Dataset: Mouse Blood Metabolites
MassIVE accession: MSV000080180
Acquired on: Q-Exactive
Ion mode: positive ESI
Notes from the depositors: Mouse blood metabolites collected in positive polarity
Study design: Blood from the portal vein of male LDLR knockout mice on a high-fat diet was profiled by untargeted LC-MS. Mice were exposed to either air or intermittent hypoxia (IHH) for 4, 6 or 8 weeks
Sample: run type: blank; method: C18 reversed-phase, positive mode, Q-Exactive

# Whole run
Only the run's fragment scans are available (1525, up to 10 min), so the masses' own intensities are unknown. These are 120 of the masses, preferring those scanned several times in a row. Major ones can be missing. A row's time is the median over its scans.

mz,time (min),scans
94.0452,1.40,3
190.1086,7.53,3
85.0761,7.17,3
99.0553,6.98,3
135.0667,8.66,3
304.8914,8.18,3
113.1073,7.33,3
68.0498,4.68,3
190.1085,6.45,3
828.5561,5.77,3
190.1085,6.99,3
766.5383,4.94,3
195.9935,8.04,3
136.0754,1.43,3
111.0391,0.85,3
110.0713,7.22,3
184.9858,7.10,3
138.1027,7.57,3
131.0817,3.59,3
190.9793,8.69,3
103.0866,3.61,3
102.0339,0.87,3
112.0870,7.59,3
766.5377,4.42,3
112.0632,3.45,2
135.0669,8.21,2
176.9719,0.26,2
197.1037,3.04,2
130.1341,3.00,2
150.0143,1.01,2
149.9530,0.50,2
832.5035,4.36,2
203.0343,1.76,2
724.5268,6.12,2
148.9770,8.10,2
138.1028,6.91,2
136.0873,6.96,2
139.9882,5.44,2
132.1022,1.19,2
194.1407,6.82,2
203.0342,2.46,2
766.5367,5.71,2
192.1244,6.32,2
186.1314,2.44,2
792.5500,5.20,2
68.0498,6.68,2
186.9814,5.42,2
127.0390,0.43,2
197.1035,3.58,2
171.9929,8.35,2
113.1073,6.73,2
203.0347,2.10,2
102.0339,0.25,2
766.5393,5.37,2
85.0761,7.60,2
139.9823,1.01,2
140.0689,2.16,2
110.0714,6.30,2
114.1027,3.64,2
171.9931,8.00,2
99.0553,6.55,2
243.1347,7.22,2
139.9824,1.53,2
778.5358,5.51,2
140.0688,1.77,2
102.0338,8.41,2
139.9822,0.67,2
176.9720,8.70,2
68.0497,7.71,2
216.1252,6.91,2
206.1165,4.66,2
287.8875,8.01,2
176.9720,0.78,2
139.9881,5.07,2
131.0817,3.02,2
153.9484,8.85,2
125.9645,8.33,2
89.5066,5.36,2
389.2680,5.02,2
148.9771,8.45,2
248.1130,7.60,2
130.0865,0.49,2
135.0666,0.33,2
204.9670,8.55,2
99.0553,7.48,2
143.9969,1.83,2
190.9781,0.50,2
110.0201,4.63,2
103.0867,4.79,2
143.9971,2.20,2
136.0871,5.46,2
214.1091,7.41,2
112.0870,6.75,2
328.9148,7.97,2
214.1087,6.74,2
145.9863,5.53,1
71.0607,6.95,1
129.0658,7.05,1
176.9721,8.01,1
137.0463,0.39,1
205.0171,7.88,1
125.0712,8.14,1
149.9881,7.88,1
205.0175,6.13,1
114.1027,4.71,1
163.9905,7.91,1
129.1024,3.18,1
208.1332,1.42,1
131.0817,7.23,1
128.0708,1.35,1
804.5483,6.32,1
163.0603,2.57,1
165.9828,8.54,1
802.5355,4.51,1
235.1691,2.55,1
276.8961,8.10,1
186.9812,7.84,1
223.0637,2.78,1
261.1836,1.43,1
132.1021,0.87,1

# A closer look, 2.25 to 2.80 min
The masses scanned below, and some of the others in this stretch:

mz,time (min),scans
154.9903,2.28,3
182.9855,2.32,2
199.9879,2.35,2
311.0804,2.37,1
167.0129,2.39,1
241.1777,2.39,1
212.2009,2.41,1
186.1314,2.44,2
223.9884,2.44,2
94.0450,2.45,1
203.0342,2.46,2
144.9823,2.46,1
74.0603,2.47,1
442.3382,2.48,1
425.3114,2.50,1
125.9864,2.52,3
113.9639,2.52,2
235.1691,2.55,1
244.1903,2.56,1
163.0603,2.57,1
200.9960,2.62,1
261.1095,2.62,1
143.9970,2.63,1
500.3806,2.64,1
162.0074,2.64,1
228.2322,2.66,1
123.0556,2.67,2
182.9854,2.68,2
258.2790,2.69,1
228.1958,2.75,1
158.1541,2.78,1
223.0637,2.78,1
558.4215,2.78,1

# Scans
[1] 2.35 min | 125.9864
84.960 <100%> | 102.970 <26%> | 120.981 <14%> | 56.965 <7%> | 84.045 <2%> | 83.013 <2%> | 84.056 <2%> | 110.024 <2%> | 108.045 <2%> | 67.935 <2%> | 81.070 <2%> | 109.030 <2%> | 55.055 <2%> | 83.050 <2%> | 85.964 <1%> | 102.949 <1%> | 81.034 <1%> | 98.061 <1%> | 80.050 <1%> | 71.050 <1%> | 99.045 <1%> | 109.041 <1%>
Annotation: Reads as calcium adduct ion (CaC3H4NO2+).

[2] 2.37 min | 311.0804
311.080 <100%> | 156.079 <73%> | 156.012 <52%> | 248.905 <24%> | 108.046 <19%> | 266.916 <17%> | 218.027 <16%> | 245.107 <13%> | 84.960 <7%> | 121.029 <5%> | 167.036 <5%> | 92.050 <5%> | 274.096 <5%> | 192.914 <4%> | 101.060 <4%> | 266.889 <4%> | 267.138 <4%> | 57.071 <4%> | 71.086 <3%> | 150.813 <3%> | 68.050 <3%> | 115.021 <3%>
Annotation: [M+H]+ of C12H14N4O4S; best candidate, uncertain: Sulfadimethoxine, COc1cc(NS(=O)(=O)c2ccc(N)cc2)nc(OC)n1. Class: Benzene and substituted derivatives.
Annotated peaks:
311.080 C12H15N4O4S+ (precursor)
218.027 C11H8NO2S+ (CH7N3O2 lost)
156.012 C6H6NO2S+ (C6H9N3O2 lost)
121.029 C7H5O2+ (C5H10N4O2S lost)
115.021 C5H7OS+ (C7H8N4O3 lost)
101.060 C5H9O2+
92.050 C6H6N+
71.086 C5H11+
68.050 C4H6N+
57.071 C4H9+
Candidates for C12H14N4O4S [M+H]+, with the chance of each:
Sulfadimethoxine, COc1cc(NS(=O)(=O)c2ccc(N)cc2)nc(OC)n1, p=0.55
sulphamoprine, COc1cc(OC)nc(NS(=O)(=O)c2ccc(N)cc2)n1, p=0.26
Sulfadoxine, COc1ncnc(NS(=O)(=O)c2ccc(N)cc2)c1OC, p=0.09
not listed, p=0.10

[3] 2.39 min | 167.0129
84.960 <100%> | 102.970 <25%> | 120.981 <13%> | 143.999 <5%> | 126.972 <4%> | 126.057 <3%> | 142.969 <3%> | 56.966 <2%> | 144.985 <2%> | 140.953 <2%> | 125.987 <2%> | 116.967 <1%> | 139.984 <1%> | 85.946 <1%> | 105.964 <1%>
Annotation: Likely inorganic or metal-containing ion.

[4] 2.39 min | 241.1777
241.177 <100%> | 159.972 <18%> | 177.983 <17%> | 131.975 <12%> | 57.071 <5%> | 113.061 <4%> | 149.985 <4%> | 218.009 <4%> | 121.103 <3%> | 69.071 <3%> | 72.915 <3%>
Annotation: Small ions: 57.071 C4H9+. No confident formula. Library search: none.

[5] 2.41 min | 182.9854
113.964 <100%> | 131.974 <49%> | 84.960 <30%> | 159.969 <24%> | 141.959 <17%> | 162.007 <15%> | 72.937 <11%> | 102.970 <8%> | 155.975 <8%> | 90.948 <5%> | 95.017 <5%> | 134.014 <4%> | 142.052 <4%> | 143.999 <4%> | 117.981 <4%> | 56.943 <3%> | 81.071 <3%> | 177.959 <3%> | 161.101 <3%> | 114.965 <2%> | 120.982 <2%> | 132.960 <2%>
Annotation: Likely inorganic or metal-containing ion.

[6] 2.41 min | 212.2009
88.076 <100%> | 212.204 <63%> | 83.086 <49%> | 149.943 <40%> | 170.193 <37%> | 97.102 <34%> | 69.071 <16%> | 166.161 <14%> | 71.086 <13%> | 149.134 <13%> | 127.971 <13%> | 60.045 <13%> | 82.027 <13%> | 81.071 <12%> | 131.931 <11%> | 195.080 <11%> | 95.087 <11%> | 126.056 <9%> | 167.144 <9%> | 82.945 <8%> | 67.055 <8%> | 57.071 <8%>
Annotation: Small ions: 97.102 C7H13+, 95.087 C7H11+, 88.076 C4H10NO+, 83.086 C6H11+, 81.071 C6H9+, 71.086 C5H11+, 69.071 C5H9+, 67.055 C5H7+, 60.045 C2H6NO+, 57.071 C4H9+. No confident formula. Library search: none.

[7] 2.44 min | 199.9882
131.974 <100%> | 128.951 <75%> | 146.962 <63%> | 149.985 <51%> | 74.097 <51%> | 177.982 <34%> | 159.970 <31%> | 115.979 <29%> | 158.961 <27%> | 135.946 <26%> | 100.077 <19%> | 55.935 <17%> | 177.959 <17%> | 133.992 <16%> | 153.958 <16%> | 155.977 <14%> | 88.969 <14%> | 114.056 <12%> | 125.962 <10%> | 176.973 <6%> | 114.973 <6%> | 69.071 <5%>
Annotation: Likely inorganic or metal-containing ion.

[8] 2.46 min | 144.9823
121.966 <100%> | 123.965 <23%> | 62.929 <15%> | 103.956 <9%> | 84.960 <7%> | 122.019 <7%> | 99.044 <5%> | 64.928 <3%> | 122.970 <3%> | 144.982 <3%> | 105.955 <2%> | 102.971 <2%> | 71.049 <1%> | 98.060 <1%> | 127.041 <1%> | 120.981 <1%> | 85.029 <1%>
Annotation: Likely inorganic or metal-containing ion.

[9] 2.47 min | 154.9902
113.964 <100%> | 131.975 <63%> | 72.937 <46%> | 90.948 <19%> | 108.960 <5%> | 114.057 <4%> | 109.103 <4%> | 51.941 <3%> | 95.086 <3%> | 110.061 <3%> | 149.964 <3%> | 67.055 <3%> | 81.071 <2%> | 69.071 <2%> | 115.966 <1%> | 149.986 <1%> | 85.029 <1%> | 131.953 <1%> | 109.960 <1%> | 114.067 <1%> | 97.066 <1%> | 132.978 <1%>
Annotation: Likely inorganic or metal-containing ion.

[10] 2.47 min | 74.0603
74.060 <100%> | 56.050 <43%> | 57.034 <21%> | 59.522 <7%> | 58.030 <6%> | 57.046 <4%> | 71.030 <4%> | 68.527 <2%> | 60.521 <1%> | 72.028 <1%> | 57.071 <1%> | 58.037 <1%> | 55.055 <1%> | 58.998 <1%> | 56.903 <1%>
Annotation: Ion C3H8NO+, likely [M+H]+ of C3H7NO; structure open.
Annotated peaks:
74.060 C3H8NO+ (precursor)
58.030 C2H4NO+ (CH4 lost)
57.034 C3H5O+ (NH3 lost)
56.050 C3H6N+ (H2O lost)
Candidates for C3H7NO [M+H]+, with the chance of each:
Aminoacetone, CC(=O)CN, p=0.38
Propanamide, CCC(N)=O, p=0.04
3-Aminopropanal, NCCC=O, p=0.03
not listed, p=0.55

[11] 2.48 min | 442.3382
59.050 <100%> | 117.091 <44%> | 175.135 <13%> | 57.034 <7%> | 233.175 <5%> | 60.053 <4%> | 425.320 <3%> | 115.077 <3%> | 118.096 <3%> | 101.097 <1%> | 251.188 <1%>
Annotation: Likely PPG (7), CC(O)COC(C)COC(C)COC(C)COC(C)COC(C)COC(C)CO (C21H44O8, [M+NH4]+). Class: Organooxygen compounds.
Annotated peaks:
233.175 C12H25O4+
175.135 C12H17N+•
117.091 C6H13O2+
59.050 C3H7O+
57.034 C3H5O+
Candidates for C21H44O8 [M+NH4]+, with the chance of each:
PPG (7), CC(O)COC(C)COC(C)COC(C)COC(C)COC(C)COC(C)CO, p=0.86
CC(O)COCC(C)OCC(C)OCC(C)OCC(C)OCC(C)OCC(C)O, p=0.03
not listed, p=0.11

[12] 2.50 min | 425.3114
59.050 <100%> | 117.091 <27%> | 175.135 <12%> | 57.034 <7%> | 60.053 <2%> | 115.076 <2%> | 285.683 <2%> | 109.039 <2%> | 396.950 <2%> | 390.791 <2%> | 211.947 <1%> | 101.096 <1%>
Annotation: Comes out with scan 11, and the two masses fit one molecule, C21H44O8, as [M+NH4]+ there and [M+H]+ here. [M+H]+, C21H44O8, CC(O)COC(C)COC(C)COC(C)COC(C)COC(C)COC(C)CO, PPG (7) [level 2]. Class: Organooxygen compounds.
Annotated peaks:
117.091 C6H13O2+
115.076 C6H11O2+
59.050 C3H7O+
57.034 C3H5O+

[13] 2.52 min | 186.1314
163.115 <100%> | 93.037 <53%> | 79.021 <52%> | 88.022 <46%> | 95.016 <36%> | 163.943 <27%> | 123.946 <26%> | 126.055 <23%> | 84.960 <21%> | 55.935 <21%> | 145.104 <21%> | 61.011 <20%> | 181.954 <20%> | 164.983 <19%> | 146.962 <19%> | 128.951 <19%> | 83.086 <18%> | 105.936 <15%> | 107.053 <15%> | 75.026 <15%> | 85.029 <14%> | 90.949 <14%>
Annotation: Tentative composition C10H20NS+. Much of the strong signal is not assigned to this ion.

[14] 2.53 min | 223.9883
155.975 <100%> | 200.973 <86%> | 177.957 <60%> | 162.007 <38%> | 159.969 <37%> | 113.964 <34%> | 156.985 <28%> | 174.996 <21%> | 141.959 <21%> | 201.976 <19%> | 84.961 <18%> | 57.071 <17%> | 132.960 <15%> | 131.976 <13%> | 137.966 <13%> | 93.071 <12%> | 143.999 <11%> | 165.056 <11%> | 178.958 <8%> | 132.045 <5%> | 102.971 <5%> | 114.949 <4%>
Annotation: Likely inorganic or metal-containing ion.

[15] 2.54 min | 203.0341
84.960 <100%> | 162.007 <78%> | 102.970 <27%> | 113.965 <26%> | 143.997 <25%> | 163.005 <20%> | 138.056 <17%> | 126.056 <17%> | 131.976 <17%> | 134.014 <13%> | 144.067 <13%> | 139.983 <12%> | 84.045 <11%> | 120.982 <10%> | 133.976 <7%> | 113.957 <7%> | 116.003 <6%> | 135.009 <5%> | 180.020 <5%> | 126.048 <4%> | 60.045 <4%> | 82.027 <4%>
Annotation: Reads as calcium adduct ion (CaC6H10N3ONa+).

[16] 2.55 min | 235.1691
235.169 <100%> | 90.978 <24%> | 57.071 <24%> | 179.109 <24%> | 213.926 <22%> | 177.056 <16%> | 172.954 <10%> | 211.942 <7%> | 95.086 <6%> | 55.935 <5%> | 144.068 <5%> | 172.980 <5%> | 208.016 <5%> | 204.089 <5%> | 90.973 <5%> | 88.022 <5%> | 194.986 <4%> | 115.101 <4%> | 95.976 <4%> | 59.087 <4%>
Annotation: Tentative composition C15H23O2+.

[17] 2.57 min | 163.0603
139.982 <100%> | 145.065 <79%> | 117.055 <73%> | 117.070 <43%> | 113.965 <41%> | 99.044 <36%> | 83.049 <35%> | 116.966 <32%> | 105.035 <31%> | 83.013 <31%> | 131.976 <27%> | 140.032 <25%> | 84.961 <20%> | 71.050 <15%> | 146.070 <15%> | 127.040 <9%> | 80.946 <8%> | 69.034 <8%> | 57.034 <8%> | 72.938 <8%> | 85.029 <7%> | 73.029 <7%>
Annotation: The ion is C6H11O5+. Much of the strong signal is not assigned to this ion.

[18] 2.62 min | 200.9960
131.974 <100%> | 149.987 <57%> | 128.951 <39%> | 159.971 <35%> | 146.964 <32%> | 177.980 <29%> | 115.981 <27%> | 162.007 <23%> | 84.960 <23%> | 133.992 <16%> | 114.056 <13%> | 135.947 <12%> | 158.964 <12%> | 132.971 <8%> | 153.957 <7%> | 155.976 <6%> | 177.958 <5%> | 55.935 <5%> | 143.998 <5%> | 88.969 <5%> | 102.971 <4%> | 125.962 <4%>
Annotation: Likely inorganic or metal-containing ion.

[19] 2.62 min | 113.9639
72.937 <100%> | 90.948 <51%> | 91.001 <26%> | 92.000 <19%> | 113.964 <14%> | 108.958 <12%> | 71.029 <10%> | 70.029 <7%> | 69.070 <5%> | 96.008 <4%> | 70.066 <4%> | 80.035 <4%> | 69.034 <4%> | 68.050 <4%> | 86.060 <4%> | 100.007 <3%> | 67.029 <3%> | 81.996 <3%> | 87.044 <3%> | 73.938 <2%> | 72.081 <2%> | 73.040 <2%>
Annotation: Reads as iron adduct ion (FeC2H4NO+).

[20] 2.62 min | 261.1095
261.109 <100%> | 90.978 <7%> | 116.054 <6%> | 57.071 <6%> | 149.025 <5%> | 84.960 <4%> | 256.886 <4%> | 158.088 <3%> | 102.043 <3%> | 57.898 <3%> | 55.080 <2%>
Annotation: The ion is C13H18NaO4+. Another ion of the same compound would help confirm this.

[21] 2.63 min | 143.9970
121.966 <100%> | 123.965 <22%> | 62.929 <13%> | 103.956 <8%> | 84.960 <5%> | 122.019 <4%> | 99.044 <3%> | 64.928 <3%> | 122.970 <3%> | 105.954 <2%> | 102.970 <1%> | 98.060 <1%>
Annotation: Likely inorganic or metal-containing ion.

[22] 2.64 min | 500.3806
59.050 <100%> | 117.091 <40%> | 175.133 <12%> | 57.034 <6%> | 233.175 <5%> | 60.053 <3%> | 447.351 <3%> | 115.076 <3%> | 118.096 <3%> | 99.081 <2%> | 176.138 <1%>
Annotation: Likely PPG (8), CC(O)COC(C)COC(C)COC(C)COC(C)COC(C)COC(C)COC(C)CO (C24H50O9, [M+NH4]+).
Annotated peaks:
233.175 C12H25O4+
175.133 C9H19O3+
117.091 C6H13O2+
59.050 C3H7O+
57.034 C3H5O+
Candidates for C24H50O9 [M+NH4]+, with the chance of each:
PPG (8), CC(O)COC(C)COC(C)COC(C)COC(C)COC(C)COC(C)COC(C)CO, p=0.72
CC(O)COC(C)COC(C)COC(C)COCC(C)OCC(C)OCC(C)OCC(C)O, p=0.06
not listed, p=0.22

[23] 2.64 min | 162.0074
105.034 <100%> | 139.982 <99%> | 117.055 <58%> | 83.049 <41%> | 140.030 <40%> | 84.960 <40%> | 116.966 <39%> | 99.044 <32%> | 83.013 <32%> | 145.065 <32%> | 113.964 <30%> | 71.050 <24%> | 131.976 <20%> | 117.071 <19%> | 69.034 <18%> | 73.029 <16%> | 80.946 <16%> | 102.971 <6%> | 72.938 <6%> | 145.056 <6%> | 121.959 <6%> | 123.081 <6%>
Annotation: Likely inorganic or metal-containing ion. This scan alone may not settle the call.

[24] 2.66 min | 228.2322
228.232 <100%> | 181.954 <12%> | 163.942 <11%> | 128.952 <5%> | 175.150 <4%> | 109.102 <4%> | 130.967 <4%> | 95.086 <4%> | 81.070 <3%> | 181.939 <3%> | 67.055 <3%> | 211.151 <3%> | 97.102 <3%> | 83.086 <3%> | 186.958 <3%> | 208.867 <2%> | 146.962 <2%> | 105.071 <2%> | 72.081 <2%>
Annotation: Likely inorganic or metal-containing ion. This scan alone may not settle the call.

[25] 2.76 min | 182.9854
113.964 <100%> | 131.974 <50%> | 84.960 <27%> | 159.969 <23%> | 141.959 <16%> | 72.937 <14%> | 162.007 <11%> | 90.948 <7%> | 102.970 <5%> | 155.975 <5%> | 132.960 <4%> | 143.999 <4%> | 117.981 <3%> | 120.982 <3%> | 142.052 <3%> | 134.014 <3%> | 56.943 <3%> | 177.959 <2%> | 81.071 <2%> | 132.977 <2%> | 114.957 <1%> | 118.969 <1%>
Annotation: Likely inorganic or metal-containing ion.

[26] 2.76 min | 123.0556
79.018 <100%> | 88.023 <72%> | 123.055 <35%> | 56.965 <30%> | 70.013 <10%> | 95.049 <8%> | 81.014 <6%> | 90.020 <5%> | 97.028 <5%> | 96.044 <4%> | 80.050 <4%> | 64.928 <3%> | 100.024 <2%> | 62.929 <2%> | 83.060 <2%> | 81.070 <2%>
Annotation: Ion C6H7N2O+, likely [M+H]+ of C6H6N2O; structure open.

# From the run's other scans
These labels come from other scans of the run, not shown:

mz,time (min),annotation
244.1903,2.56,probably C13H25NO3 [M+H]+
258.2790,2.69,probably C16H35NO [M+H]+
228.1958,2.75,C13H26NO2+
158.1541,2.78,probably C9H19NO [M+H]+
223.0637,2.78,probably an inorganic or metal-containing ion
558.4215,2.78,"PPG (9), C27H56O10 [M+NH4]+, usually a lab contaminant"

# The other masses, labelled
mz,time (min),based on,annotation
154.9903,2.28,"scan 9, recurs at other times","probably an inorganic or metal-containing ion (perhaps background, or a peak's tail)"
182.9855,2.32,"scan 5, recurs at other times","probably an inorganic or metal-containing ion (perhaps background, or a peak's tail)"
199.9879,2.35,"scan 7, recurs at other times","probably an inorganic or metal-containing ion (perhaps background, or a peak's tail)"
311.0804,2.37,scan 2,"tentatively Sulfadimethoxine, C12H14N4O4S [M+H]+, often an added standard"
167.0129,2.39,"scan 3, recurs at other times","probably an inorganic or metal-containing ion (perhaps background, or a peak's tail)"
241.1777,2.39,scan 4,unknown
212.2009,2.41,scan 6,unknown
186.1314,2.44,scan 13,tentatively C10H20NS+ (the spectrum may be mixed)
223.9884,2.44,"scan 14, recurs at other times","probably an inorganic or metal-containing ion (perhaps background, or a peak's tail)"
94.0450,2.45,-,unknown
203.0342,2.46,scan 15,probably a calcium adduct ion
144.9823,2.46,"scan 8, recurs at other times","probably an inorganic or metal-containing ion (perhaps background, or a peak's tail)"
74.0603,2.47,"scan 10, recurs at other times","probably C3H7NO [M+H]+ (perhaps background, or a peak's tail)"
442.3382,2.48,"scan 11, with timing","probably [M+NH4]+ of the molecule that gives 425.3114 (putatively PPG (7)), usually a lab contaminant"
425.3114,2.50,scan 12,"putatively PPG (7), C21H44O8 [M+H]+, usually a lab contaminant"
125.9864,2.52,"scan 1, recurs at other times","probably a calcium adduct ion (perhaps background, or a peak's tail)"
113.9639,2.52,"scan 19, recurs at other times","probably an iron adduct ion (perhaps background, or a peak's tail)"
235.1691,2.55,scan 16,tentatively C15H23O2+
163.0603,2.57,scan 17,probably C6H11O5+ (the spectrum may be mixed)
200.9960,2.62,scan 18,probably an inorganic or metal-containing ion
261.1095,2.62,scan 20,probably C13H18NaO4+
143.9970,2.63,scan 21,probably an inorganic or metal-containing ion
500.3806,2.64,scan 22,"likely PPG (8), C24H50O9 [M+NH4]+, usually a lab contaminant"
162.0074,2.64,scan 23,probably an inorganic or metal-containing ion
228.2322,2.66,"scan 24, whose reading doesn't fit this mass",unknown
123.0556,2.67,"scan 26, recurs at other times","probably C6H6N2O [M+H]+ (perhaps background, or a peak's tail)"
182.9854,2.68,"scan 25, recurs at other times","probably an inorganic or metal-containing ion (perhaps background, or a peak's tail)"

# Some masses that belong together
- At 2.50 min, 2 masses probably come from one molecule, putatively PPG (7) (C21H44O8), usually a lab contaminant: 425.3114 [M+H]+ and 442.3382 [M+NH4]+.